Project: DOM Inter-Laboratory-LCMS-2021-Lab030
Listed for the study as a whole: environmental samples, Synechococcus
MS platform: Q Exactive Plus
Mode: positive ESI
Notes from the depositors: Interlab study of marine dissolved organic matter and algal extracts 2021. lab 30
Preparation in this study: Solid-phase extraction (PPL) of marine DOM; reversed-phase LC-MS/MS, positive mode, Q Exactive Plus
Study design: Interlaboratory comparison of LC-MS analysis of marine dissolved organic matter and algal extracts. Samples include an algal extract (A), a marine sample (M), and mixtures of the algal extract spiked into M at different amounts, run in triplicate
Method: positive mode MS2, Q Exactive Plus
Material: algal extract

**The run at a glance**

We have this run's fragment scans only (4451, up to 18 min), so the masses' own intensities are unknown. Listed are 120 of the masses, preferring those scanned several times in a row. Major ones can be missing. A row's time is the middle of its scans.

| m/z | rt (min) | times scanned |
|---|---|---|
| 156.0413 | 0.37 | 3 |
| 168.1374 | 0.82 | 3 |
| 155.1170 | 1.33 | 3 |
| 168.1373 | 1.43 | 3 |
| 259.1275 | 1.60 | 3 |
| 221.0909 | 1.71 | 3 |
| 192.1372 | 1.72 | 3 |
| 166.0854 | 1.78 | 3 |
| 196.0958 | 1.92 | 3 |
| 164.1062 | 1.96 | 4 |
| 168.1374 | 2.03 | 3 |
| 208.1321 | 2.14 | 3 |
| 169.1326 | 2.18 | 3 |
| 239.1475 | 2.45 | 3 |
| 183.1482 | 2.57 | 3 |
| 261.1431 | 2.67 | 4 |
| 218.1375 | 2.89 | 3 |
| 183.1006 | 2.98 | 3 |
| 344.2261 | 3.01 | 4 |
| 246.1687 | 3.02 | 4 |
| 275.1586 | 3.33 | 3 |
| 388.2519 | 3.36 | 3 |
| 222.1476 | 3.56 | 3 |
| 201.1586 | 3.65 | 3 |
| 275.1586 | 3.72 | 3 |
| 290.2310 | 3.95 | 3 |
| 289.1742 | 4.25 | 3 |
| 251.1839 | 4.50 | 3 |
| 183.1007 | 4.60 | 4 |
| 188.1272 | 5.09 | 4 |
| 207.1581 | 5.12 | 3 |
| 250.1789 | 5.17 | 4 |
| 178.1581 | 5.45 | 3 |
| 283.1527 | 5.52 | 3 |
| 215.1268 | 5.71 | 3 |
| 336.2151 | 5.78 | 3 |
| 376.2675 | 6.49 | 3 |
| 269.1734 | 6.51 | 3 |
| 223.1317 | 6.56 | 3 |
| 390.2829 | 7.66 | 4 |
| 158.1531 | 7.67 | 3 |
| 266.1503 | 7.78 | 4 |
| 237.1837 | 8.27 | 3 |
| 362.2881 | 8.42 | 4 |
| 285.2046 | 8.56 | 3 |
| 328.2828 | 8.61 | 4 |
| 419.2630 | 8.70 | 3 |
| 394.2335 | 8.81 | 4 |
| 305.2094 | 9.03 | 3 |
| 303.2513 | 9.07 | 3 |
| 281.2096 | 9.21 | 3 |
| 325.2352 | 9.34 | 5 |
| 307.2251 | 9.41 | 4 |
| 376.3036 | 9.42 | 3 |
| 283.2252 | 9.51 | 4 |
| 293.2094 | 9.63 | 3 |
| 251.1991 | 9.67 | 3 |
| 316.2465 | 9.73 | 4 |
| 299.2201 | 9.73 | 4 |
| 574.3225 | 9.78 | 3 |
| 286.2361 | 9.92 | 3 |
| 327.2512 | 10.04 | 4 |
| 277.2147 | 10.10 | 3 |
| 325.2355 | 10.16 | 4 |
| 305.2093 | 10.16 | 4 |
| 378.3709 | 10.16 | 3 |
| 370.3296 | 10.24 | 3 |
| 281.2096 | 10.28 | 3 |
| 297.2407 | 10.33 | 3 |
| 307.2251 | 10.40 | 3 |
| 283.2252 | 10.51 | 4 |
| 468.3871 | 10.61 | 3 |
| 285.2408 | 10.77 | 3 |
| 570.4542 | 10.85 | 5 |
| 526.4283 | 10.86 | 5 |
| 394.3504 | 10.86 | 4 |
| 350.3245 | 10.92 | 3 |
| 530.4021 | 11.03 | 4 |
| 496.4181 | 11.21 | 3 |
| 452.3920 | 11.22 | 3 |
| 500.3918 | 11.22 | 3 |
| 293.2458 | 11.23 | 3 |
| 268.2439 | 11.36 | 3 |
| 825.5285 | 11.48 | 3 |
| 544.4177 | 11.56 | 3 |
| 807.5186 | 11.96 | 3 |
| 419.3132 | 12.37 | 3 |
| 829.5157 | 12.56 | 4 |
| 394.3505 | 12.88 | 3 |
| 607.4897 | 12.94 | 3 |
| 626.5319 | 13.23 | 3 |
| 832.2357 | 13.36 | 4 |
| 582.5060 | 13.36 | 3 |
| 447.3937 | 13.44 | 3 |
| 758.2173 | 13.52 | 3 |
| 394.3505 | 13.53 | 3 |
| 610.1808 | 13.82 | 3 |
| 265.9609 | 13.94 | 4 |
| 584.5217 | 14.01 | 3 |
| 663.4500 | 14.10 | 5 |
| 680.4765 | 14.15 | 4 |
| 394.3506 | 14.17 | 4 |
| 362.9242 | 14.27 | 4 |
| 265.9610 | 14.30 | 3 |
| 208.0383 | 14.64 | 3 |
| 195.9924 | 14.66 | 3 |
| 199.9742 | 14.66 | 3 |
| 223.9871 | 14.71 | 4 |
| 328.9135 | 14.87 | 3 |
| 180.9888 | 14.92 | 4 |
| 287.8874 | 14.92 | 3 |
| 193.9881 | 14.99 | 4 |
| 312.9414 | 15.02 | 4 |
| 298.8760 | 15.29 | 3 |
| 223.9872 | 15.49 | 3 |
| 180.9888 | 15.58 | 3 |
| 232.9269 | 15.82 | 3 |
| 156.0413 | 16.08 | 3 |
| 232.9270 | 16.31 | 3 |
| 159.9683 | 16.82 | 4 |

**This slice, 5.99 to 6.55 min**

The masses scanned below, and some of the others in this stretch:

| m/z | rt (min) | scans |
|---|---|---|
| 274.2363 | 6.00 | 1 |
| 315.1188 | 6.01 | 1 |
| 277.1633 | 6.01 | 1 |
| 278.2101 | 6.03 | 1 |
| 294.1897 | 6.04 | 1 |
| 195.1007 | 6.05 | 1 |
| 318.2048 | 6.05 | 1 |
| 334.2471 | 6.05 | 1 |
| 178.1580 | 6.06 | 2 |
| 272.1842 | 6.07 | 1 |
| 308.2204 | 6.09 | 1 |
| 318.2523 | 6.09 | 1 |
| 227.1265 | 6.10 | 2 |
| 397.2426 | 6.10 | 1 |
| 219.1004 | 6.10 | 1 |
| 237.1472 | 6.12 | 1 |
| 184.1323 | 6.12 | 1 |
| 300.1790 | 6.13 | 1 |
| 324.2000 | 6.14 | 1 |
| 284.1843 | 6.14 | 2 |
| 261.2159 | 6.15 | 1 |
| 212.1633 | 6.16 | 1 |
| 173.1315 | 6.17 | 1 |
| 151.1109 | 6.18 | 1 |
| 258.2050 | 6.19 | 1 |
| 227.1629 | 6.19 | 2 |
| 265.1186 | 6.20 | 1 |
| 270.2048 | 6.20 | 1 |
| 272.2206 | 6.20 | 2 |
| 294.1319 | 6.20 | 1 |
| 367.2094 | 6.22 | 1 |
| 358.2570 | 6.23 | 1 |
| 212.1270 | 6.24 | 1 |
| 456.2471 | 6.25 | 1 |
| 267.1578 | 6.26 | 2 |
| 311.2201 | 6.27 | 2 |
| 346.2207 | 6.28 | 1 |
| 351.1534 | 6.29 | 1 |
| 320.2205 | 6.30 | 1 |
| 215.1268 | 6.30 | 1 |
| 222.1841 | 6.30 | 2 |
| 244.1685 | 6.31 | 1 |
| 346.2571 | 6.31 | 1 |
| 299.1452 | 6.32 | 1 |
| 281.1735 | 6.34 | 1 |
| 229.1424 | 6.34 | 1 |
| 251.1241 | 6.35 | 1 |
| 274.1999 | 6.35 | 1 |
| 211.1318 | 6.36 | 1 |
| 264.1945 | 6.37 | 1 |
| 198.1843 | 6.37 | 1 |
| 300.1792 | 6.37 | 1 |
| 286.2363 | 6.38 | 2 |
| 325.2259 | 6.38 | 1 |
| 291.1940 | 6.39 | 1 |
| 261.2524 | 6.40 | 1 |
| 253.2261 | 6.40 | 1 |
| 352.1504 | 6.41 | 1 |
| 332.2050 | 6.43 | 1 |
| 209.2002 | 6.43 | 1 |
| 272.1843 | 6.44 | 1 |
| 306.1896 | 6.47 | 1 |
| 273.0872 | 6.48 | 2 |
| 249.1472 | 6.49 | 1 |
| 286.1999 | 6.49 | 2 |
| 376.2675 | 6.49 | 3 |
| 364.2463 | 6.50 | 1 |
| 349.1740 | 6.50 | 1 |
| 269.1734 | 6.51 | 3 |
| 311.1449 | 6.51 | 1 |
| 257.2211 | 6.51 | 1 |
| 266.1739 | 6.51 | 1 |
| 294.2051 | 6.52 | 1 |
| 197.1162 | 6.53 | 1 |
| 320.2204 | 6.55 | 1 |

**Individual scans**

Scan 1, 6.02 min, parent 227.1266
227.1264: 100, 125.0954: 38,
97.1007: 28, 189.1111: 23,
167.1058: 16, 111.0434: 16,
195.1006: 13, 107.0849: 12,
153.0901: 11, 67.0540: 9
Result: Ion formula C12H19O4+; adduct and structure open.
Peaks: 227.1264: precursor | 195.1006: C11H15O3+ (loss of CH4O) | 189.1111: C9H17O4+ (loss of C3H2) | 167.1058: C10H15O2+ (loss of C2H4O2) | 153.0901: C9H13O2+ (loss of C3H6O2) | 125.0954: C8H13O+ | 111.0434: C6H7O2+ | 107.0849: C8H11+ | 97.1007: C7H13+ | 67.0540: C5H7+

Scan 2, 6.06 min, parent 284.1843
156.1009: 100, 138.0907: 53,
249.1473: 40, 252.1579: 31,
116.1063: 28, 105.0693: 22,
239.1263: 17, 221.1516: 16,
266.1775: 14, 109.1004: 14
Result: Ion formula C15H26NO4+; adduct and structure open.
Peaks: 252.1579: C14H22NO3+ (loss of CH4O) | 249.1473: C15H21O3+ (loss of H2O + NH3) | 239.1263: C13H19O4+ (loss of C2H7N) | 221.1516: C14H21O2+ (loss of CH5NO2) | 156.1009: C8H14NO2+ | 109.1004: C8H13+ | 105.0693: C8H9+

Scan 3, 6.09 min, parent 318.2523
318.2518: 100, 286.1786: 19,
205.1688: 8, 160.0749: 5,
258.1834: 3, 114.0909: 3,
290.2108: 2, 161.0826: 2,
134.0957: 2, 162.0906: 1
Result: Low-mass fragments fit 134.0957 C9H12N+, 114.0909 C6H12NO+. Formula: undetermined. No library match.

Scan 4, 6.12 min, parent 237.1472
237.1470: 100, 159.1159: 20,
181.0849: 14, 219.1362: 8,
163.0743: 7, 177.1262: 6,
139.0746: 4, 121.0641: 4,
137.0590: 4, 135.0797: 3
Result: C14H21O3+; most likely C14H20O3 as [M+H]+. No structure assigned.
Peaks: 237.1470: precursor | 219.1362: C14H19O2+ (loss of H2O) | 181.0849: C10H13O3+ (loss of C4H8) | 177.1262: C12H17O+ (loss of C2H4O2) | 163.0743: C10H11O2+ (loss of C4H10O) | 159.1159: C12H15+ (loss of C2H6O3) | 139.0746: C8H11O2+ (loss of C6H10O) | 137.0590: C8H9O2+ | 135.0797: C9H11O+ | 121.0641: C8H9O+

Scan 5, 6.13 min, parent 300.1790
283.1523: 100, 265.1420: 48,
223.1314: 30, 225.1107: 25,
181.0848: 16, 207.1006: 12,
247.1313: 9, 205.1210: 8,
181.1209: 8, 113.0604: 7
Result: C15H26NO5+; most likely C15H22O5 as [M+NH4]+. No structure assigned.
Peaks: 283.1523: C15H23O5+ (loss of NH3) | 265.1420: C15H21O4+ (loss of H2O + NH3) | 247.1313: C15H19O3+ (loss of 2 H2O + NH3) | 225.1107: C12H17O4+ (loss of C3H9NO) | 223.1314: C13H19O3+ (loss of C2H7NO2) | 207.1006: C12H15O3+ | 205.1210: C13H17O2+ | 181.1209: C11H17O2+ | 181.0848: C10H13O3+

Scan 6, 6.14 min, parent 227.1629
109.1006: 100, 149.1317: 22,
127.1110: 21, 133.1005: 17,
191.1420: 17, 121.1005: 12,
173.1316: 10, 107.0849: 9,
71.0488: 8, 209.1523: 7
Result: C13H23O3+; most likely C13H22O3 as [M+H]+. No structure assigned.
Peaks: 209.1523: C13H21O2+ (loss of H2O) | 191.1420: C13H19O+ (loss of 2 H2O) | 173.1316: C13H17+ (loss of 3 H2O) | 149.1317: C11H17+ (loss of C2H6O3) | 133.1005: C10H13+ | 127.1110: C8H15O+ | 121.1005: C9H13+ | 109.1006: C8H13+ | 107.0849: C8H11+ | 71.0488: C4H7O+

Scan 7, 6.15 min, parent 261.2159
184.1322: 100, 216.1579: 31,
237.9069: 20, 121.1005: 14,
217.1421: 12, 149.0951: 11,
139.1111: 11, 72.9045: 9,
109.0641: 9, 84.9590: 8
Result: Ion formula C13H29N2O3+; adduct and structure open. This ion alone may not settle the call.
Peaks: 216.1579: C11H22NO3+ (loss of C2H7N) | 184.1322: C10H18NO2+ | 139.1111: C9H15O+ | 121.1005: C9H13+ | 109.0641: C7H9O+

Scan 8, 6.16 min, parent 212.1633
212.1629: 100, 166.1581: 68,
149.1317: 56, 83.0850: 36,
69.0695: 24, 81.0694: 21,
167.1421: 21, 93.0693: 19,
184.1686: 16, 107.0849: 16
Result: Level 3: related to the [M+H-H2O]+ ion of Dodecanedioic acid, O=C(O)CCCCCCCCCCC(=O)O, with +HN -O (-0.9840 Da). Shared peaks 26, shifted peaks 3. Ion formula C12H22NO2+. The formula is firmer than the structure.
Peaks: 212.1629: precursor | 167.1421: C11H19O+ (loss of CH3NO) | 166.1581: C11H20N+ (loss of CH2O2) | 149.1317: C11H17+ (loss of CH5NO2) | 107.0849: C8H11+ | 93.0693: C7H9+ | 83.0850: C6H11+ | 81.0694: C6H9+ | 69.0695: C5H9+

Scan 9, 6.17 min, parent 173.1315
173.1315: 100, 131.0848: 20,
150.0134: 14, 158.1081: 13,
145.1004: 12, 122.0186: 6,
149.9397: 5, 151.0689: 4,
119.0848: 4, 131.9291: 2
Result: Ion formula C13H17+; adduct and structure open.
Structure candidates, most likely first: 5% 4,6,7-trimethyl-1,2,3,4-tetrahydronaphthalen-1-ol, Cc1cc2c(cc1C)C(O)CCC2C as [M+H-H2O]+ | 4% 2,2,4,7-tetramethyl-1,3-dihydroinden-1-ol, Cc1ccc(C)c2c1CC(C)(C)C2O as [M+H-H2O]+ | 3% 1,1,6-Trimethyl-1,2-dihydronaphthalene, Cc1ccc2c(c1)C=CCC2(C)C as [M+H]+ | 88% not listed
Peaks: 173.1315: precursor | 158.1081: C12H14+• | 145.1004: C11H13+ (loss of C2H4) | 131.0848: C10H11+ (loss of C3H6) | 119.0848: C9H11+ (loss of C4H6)

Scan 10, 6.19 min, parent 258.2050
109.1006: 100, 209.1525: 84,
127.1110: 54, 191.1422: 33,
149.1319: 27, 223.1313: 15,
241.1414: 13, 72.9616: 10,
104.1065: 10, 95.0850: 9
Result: C14H28NO3+; most likely C14H24O3 as [M+NH4]+. No structure assigned.
Peaks: 209.1525: C13H21O2+ | 191.1422: C13H19O+ | 149.1319: C11H17+ | 127.1110: C8H15O+ | 109.1006: C8H13+ | 95.0850: C7H11+

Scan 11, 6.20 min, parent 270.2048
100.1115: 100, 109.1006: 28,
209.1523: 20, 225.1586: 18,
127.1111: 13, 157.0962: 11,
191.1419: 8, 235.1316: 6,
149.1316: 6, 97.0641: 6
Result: Ion formula C15H28NO3+; adduct and structure open.
Peaks: 209.1523: C13H21O2+ (loss of C2H7NO) | 191.1419: C13H19O+ | 149.1316: C11H17+ | 127.1111: C8H15O+ | 109.1006: C8H13+ | 100.1115: C6H14N+ | 97.0641: C6H9O+

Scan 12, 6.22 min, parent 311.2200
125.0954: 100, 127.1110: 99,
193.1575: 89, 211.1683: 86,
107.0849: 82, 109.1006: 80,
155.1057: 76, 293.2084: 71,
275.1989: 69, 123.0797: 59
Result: Ion formula C18H31O4+; adduct and structure open.
Peaks: 293.2084: C18H29O3+ (loss of H2O) | 275.1989: C18H27O2+ (loss of 2 H2O) | 211.1683: C13H23O2+ | 193.1575: C13H21O+ | 155.1057: C9H15O2+ | 127.1110: C8H15O+ | 125.0954: C8H13O+ | 123.0797: C8H11O+ | 109.1006: C8H13+ | 107.0849: C8H11+

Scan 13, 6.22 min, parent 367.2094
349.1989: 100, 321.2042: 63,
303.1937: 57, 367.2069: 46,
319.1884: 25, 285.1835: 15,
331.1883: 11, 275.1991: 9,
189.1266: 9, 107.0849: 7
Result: C20H31O6+; most likely C20H30O6 as [M+H]+. No structure assigned.
Peaks: 367.2069: precursor | 349.1989: C20H29O5+ (loss of H2O) | 331.1883: C20H27O4+ (loss of 2 H2O) | 321.2042: C19H29O4+ (loss of CH2O2) | 319.1884: C19H27O4+ (loss of CH4O2) | 303.1937: C19H27O3+ (loss of CH2O2 + H2O) | 285.1835: C19H25O2+ | 275.1991: C18H27O2+ (loss of C2H4O4) | 189.1266: C13H17O+ | 107.0849: C8H11+

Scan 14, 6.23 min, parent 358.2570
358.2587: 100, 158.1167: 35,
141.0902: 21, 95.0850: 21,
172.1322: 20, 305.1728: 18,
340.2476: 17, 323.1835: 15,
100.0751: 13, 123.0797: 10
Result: Best ion formula, uncertain: C19H36NO5+.
Peaks: 358.2587: precursor | 172.1322: C9H18NO2+ | 158.1167: C8H16NO2+ | 141.0902: C8H13O2+ | 123.0797: C8H11O+ | 100.0751: C5H10NO+ | 95.0850: C7H11+

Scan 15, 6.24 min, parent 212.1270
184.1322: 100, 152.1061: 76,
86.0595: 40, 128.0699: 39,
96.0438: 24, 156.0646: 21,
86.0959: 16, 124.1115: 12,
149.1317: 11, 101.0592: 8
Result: Ion formula C11H18NO3+; adduct and structure open. Class: Carboxylic acids and derivatives.
Peaks: 184.1322: C10H18NO2+ (loss of CO) | 156.0646: C7H10NO3+ (loss of C4H8) | 152.1061: C9H14NO+ (loss of C2H4O2) | 128.0699: C6H10NO2+ (loss of C5H8O) | 124.1115: C8H14N+ (loss of C3H4O3) | 101.0592: C5H9O2+ | 96.0438: C5H6NO+ | 86.0959: C5H12N+ | 86.0595: C4H8NO+

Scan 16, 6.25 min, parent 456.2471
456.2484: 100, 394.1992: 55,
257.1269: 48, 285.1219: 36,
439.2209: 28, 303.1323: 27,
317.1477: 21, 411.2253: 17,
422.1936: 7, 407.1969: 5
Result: Ion formula C25H34N3O5+; adduct and structure open.
Peaks: 456.2484: precursor | 439.2209: C25H31N2O5+ (loss of NH3) | 411.2253: C24H31N2O4+ (loss of CH3NO) | 394.1992: C24H28NO4+ (loss of CH6N2O) | 317.1477: C17H21N2O4+ | 303.1323: C16H19N2O4+ | 285.1219: C16H17N2O3+ | 257.1269: C15H17N2O2+

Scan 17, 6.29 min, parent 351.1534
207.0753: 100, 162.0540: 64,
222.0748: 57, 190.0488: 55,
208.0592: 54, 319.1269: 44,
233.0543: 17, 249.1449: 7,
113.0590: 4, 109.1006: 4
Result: Best ion formula, uncertain: C17H23N2O6+.
Peaks: 319.1269: C16H19N2O5+ (loss of CH4O) | 233.0543: C11H9N2O4+ | 222.0748: C11H12NO4+ | 208.0592: C10H10NO4+ | 207.0753: C10H11N2O3+ | 190.0488: C10H8NO3+ | 162.0540: C9H8NO2+ | 113.0590: C6H9O2+

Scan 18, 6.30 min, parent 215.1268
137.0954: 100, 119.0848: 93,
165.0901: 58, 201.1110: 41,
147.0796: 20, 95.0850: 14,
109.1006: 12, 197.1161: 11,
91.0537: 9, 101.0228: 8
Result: Ion formula C11H19O4+; adduct and structure open.
Peaks: 201.1110: C10H17O4+ (loss of CH2) | 197.1161: C11H17O3+ (loss of H2O) | 165.0901: C10H13O2+ | 147.0796: C10H11O+ | 137.0954: C9H13O+ (loss of C2H6O3) | 119.0848: C9H11+ | 109.1006: C8H13+ | 101.0228: C4H5O3+ | 95.0850: C7H11+ | 91.0537: C7H7+

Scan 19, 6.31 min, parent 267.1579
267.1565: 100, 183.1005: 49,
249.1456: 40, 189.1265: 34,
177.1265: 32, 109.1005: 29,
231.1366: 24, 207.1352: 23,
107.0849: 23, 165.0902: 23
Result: Ion formula C15H23O4+; adduct and structure open.
Peaks: 267.1565: precursor | 231.1366: C15H19O2+ (loss of 2 H2O) | 189.1265: C13H17O+ (loss of C2H6O3) | 183.1005: C10H15O3+ (loss of C5H8O) | 177.1265: C12H17O+ (loss of C3H6O3) | 165.0902: C10H13O2+ | 109.1005: C8H13+ | 107.0849: C8H11+

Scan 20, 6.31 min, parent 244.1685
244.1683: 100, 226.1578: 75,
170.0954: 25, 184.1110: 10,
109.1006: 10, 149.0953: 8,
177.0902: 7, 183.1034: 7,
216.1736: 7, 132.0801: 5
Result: C16H22NO+; most likely C16H21NO as [M+H]+. No structure assigned.
Structure candidates for C16H21NO [M+H]+, most likely first: 8% 3-anilino-1,7,7-trimethylbicyclo[2.2.1]heptan-2-one, CC12CCC(C(Nc3ccccc3)C1=O)C2(C)C | 3% CC12CCC(C(c3ccccc3N)C1=O)C2(C)C (in silico) | 89% not listed
Peaks: 244.1683: precursor | 226.1578: C16H20N+ (loss of H2O) | 216.1736: C15H22N+ (loss of CO) | 184.1110: C13H14N+ (loss of C3H8O) | 170.0954: C12H12N+ (loss of C4H10O) | 149.0953: C10H13O+ (loss of C6H9N) | 132.0801: C9H10N+ | 109.1006: C8H13+

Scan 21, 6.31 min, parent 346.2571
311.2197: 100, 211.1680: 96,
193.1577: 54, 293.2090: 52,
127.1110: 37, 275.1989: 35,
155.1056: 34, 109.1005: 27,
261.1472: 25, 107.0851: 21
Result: C18H36NO5+; most likely C18H32O5 as [M+NH4]+. No structure assigned.
Peaks: 311.2197: C18H31O4+ (loss of H2O + NH3) | 293.2090: C18H29O3+ (loss of 2 H2O + NH3) | 275.1989: C18H27O2+ | 211.1680: C13H23O2+ | 155.1056: C9H15O2+ | 127.1110: C8H15O+ | 109.1005: C8H13+ | 107.0851: C8H11+

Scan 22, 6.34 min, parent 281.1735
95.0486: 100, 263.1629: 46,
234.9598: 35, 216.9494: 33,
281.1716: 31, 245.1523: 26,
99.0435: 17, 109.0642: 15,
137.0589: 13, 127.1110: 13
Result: Ion formula C16H25O4+; adduct and structure open.
Peaks: 281.1716: precursor | 263.1629: C16H23O3+ (loss of H2O) | 245.1523: C16H21O2+ (loss of 2 H2O) | 137.0589: C8H9O2+ | 127.1110: C8H15O+ | 109.0642: C7H9O+ | 99.0435: C5H7O2+ | 95.0486: C6H7O+

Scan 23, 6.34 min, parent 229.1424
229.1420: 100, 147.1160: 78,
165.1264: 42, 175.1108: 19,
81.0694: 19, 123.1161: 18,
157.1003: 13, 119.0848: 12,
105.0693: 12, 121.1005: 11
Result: FA 12:2;O2, C12H20O4, [M+H]+ (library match).
Peaks: 229.1420: precursor | 175.1108: C12H15O+ (loss of 3 H2O) | 165.1264: C11H17O+ (loss of CH2O2 + H2O) | 157.1003: C12H13+ | 147.1160: C11H15+ | 123.1161: C9H15+ | 121.1005: C9H13+ | 119.0848: C9H11+ | 105.0693: C8H9+ | 81.0694: C6H9+

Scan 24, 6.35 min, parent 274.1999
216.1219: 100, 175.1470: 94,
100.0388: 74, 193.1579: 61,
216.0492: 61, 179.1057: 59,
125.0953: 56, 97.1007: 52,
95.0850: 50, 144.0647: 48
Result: Best ion formula, uncertain: C14H28NO4+.
Peaks: 216.1219: C10H18NO4+ (loss of C4H10) | 193.1579: C13H21O+ | 179.1057: C11H15O2+ | 175.1470: C13H19+ | 125.0953: C8H13O+ | 97.1007: C7H13+ | 95.0850: C7H11+

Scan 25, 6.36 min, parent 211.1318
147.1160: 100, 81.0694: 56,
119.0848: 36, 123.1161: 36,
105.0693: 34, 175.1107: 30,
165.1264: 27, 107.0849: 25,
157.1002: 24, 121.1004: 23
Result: Tentatively the lipid FA 12:2;O2 (C12H20O4, [M+H-H2O]+).
Peaks: 175.1107: C12H15O+ (loss of 2 H2O) | 165.1264: C11H17O+ (loss of CH2O2) | 157.1002: C12H13+ (loss of 3 H2O) | 147.1160: C11H15+ (loss of CH2O2 + H2O) | 123.1161: C9H15+ (loss of C3H4O3) | 121.1004: C9H13+ (loss of C3H6O3) | 119.0848: C9H11+ (loss of C3H8O3) | 107.0849: C8H11+ | 105.0693: C8H9+ | 81.0694: C6H9+

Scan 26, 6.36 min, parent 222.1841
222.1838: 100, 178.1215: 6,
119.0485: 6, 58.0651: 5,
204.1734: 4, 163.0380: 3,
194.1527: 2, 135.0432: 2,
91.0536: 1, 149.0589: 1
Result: Ion formula C14H24NO+; adduct and structure open.
Peaks: 222.1838: precursor | 204.1734: C14H22N+ (loss of H2O) | 194.1527: C12H20NO+ (loss of C2H4) | 178.1215: C11H16NO+ (loss of C3H8) | 119.0485: C8H7O+ | 91.0536: C7H7+ | 58.0651: C3H8N+

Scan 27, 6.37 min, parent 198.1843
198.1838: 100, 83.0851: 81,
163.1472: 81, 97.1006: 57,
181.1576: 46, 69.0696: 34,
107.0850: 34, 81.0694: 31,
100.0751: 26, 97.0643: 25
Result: Ion formula C12H24NO+; adduct and structure open.
Peaks: 198.1838: precursor | 181.1576: C12H21O+ (loss of NH3) | 163.1472: C12H19+ (loss of H2O + NH3) | 107.0850: C8H11+ | 100.0751: C5H10NO+ (loss of C7H14) | 97.1006: C7H13+ | 97.0643: C6H9O+ | 83.0851: C6H11+ | 81.0694: C6H9+ | 69.0696: C5H9+

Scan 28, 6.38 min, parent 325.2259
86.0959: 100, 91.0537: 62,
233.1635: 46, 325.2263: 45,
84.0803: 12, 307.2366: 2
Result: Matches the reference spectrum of Denatonium. Formula C21H29N2O, ion [M]+, structure CC[N+](CC)(CC(=O)Nc1c(C)cccc1C)Cc1ccccc1. Regioisomers cannot be ruled out by MS2. Belongs to Organic acids and derivatives > Carboxylic acids and derivatives.
Peaks: 325.2263: precursor | 233.1635: C14H21N2O+ (loss of C7H8) | 91.0537: C7H7+ benzyl/tropylium | 86.0959: C5H12N+ | 84.0803: C5H10N+

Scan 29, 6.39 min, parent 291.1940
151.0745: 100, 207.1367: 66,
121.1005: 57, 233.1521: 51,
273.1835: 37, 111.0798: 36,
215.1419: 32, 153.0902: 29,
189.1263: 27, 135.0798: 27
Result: Ion formula C18H27O3+; adduct and structure open.
Peaks: 273.1835: C18H25O2+ (loss of H2O) | 233.1521: C15H21O2+ (loss of C3H6O) | 215.1419: C15H19O+ (loss of C3H8O2) | 207.1367: C13H19O2+ (loss of C5H8O) | 189.1263: C13H17O+ | 153.0902: C9H13O2+ | 151.0745: C9H11O2+ | 135.0798: C9H11O+ | 121.1005: C9H13+ | 111.0798: C7H11O+

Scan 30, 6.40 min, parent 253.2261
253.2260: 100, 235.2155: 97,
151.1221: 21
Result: C15H29N2O+; most likely C15H28N2O as [M+H]+. No structure assigned.
Peaks: 253.2260: precursor | 235.2155: C15H27N2+ (loss of H2O) | 151.1221: C9H15N2+

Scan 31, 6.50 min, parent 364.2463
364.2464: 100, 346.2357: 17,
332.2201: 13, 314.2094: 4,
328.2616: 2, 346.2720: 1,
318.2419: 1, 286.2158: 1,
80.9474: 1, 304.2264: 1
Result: C21H34NO4+; most likely C21H33NO4 as [M+H]+. No structure assigned. Class: Prenol lipids.
Structure candidates for C21H33NO4 [M+H]+, most likely first: 6% CCN1CC2CCC(OC)C34C2CC(C13)C1(O)CC(O)C2CC4C1C2O (in silico) | 5% COC1CC2(O)C3CC4C5(C)CCC(O)C4(C4CC1C(O)C42)C3N(C)C5 (in silico) | 89% not listed
Peaks: 364.2464: precursor | 346.2357: C21H32NO3+ (loss of H2O) | 332.2201: C20H30NO3+ (loss of CH4O) | 318.2419: C20H32NO2+ (loss of CH2O2) | 314.2094: C20H28NO2+ | 286.2158: C19H28NO+ (loss of C2H6O3)

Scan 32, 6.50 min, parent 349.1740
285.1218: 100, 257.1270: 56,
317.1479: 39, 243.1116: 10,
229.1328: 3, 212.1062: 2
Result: C18H25N2O5+; most likely C18H24N2O5 as [M+H]+. No structure assigned.
Peaks: 317.1479: C17H21N2O4+ (loss of CH4O) | 285.1218: C16H17N2O3+ | 257.1270: C15H17N2O2+ (loss of C3H8O3) | 243.1116: C14H15N2O2+

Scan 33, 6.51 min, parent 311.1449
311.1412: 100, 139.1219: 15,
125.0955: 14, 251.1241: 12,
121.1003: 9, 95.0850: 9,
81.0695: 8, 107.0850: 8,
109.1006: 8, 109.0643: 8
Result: Losses from the precursor: C2H4O2 to 251.1241. Formula candidates: C12H19N6O4+ 0.60. The first would be C12H18N6O4 as [M+H]+. Assuming C12H19N6O4+: assigned product ions: 251.1241 C10H15N6O2+, 139.1219 C8H15N2+, 125.0955 C8H13O+, 109.1006 C8H13+, 109.0643 C7H9O+, 107.0850 C8H11+, 95.0850 C7H11+, 81.0695 C6H9+. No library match.

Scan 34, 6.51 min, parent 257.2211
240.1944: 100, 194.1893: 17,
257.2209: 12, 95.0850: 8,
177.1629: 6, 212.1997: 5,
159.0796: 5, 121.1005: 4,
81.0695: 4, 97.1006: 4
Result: C14H29N2O2+; most likely C14H28N2O2 as [M+H]+. No structure assigned. Class: Fatty Acyls.
Structure candidates, most likely first: 44% tetradecanediamide, NC(=O)CCCCCCCCCCCCC(N)=O as [M+H]+ | 7% 13-cyanotridecanoic acid, N#CCCCCCCCCCCCCC(=O)O as [M+NH4]+ | 49% not listed
Peaks: 257.2209: precursor | 240.1944: C14H26NO2+ (loss of NH3) | 212.1997: C13H26NO+ (loss of CH3NO) | 194.1893: C13H24N+ (loss of CH5NO2) | 177.1629: C13H21+ | 121.1005: C9H13+ | 95.0850: C7H11+ | 81.0695: C6H9+

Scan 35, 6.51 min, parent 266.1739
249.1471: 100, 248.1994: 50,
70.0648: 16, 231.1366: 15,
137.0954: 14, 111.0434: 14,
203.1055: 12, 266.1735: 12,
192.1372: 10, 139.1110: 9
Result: C15H24NO3+; most likely C15H20O3 as [M+NH4]+. No structure assigned.
Peaks: 266.1735: precursor | 249.1471: C15H21O3+ (loss of NH3) | 231.1366: C15H19O2+ (loss of H2O + NH3) | 203.1055: C13H15O2+ | 192.1372: C12H18NO+ (loss of C3H6O2) | 139.1110: C9H15O+ | 137.0954: C9H13O+ | 111.0434: C6H7O2+

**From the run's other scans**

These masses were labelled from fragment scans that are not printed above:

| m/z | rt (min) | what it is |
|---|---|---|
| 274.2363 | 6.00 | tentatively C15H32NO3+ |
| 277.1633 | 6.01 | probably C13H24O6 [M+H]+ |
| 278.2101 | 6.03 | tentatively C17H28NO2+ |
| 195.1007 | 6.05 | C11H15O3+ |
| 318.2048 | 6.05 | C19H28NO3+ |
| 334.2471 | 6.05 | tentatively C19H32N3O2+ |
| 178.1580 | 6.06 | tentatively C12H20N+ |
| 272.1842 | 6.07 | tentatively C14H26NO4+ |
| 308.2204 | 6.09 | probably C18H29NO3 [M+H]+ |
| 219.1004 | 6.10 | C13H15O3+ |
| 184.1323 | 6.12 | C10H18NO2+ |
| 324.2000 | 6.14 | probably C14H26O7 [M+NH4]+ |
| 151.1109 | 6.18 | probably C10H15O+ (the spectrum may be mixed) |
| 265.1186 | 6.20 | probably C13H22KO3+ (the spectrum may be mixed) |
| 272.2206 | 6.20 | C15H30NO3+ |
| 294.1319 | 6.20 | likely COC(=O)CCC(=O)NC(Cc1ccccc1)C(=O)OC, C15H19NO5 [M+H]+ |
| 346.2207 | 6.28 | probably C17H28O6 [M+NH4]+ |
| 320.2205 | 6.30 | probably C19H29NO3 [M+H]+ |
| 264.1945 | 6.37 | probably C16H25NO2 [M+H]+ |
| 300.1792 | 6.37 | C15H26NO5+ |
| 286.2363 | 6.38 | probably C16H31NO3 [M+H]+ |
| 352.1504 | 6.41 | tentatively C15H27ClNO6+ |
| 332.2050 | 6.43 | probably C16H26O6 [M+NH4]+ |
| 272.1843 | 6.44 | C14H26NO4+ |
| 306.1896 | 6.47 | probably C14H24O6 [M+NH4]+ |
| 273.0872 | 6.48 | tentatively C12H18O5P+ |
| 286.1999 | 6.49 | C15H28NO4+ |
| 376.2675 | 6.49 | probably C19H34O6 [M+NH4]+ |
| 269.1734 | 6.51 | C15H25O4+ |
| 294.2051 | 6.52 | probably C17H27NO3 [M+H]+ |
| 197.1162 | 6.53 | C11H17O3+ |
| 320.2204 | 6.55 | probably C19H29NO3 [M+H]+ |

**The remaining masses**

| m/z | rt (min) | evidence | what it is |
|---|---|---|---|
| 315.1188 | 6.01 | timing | probably [M+K]+ of the molecule that gives 277.1633 (C13H24O6) |
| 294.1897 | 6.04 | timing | probably [M+NH4]+ of the molecule that gives 277.1633 (C13H24O6) |
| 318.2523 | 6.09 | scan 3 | unknown |
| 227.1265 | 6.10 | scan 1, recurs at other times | C12H19O4+ (perhaps background, or a peak's tail) |
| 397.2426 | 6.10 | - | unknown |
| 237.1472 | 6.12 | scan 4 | probably C14H20O3 [M+H]+ |
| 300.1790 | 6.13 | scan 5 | probably C15H22O5 [M+NH4]+ |
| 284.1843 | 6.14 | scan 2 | C15H26NO4+ |
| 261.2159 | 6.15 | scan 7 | probably C13H29N2O3+ |
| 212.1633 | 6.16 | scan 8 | C12H22NO2+ |
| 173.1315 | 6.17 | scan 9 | C13H17+ |
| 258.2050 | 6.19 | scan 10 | probably C14H24O3 [M+NH4]+ |
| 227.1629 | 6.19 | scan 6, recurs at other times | probably C13H22O3 [M+H]+ (perhaps background, or a peak's tail) |
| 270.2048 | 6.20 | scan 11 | C15H28NO3+ |
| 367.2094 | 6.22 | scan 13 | probably C20H30O6 [M+H]+ |
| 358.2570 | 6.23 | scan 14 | tentatively C19H36NO5+ |
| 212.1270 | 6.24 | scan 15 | C11H18NO3+ |
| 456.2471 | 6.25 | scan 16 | C25H34N3O5+ |
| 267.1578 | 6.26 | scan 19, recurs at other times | C15H23O4+ (perhaps background, or a peak's tail) |
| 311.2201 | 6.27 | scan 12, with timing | probably [M+H-H2O]+ of the molecule that gives 346.2571 (C18H32O5) |
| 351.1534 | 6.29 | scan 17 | tentatively C17H23N2O6+ |
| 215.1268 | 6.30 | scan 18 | C11H19O4+ |
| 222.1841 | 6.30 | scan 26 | C14H24NO+ |
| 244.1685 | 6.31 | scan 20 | probably C16H21NO [M+H]+ |
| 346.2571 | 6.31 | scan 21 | probably C18H32O5 [M+NH4]+ |
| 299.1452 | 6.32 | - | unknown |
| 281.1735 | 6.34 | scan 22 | C16H25O4+ |
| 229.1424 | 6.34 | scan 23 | putatively FA 12:2;O2, C12H20O4 [M+H]+ |
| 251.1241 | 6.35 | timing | probably [M+Na]+ of the molecule that gives 229.1424 (putatively FA 12:2;O2) |
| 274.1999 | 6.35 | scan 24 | tentatively C14H28NO4+ |
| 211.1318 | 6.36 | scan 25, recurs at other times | tentatively FA 12:2;O2, C12H20O4 [M+H-H2O]+ (perhaps background, or a peak's tail) |
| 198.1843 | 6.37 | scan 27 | C12H24NO+ |
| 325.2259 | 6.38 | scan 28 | putatively Denatonium, C21H29N2O [M]+, usually a lab contaminant |
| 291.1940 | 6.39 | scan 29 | C18H27O3+ |
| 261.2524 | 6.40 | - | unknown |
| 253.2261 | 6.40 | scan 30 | probably C15H28N2O [M+H]+ |
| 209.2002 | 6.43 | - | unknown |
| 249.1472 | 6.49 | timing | probably [M+H]+ of the molecule that gives 266.1739 (C15H20O3) |
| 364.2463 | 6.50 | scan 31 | probably C21H33NO4 [M+H]+ |
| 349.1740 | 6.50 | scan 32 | probably C18H24N2O5 [M+H]+ |
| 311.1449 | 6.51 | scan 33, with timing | probably [M+Na]+ of the molecule that gives 306.1896 (C14H24O6) |
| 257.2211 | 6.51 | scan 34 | probably C14H28N2O2 [M+H]+ |
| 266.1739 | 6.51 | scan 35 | probably C15H20O3 [M+NH4]+ |

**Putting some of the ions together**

- At 6.01 min, 3 masses probably come from one molecule, C13H24O6: 277.1633 [M+H]+, 294.1897 [M+NH4]+ and 315.1188 [M+K]+.
- At 6.31 min, 2 masses probably come from one molecule, C18H32O5: 346.2571 [M+NH4]+ and 311.2201 [M+H-H2O]+.
- At 6.34 min, 2 masses probably come from one molecule, putatively FA 12:2;O2 (C12H20O4): 229.1424 [M+H]+ and 251.1241 [M+Na]+.
- At 6.47 min, 2 masses probably come from one molecule, C14H24O6: 306.1896 [M+NH4]+ and 311.1449 [M+Na]+.
- At 6.51 min, 2 masses probably come from one molecule, C15H20O3: 266.1739 [M+NH4]+ and 249.1472 [M+H]+.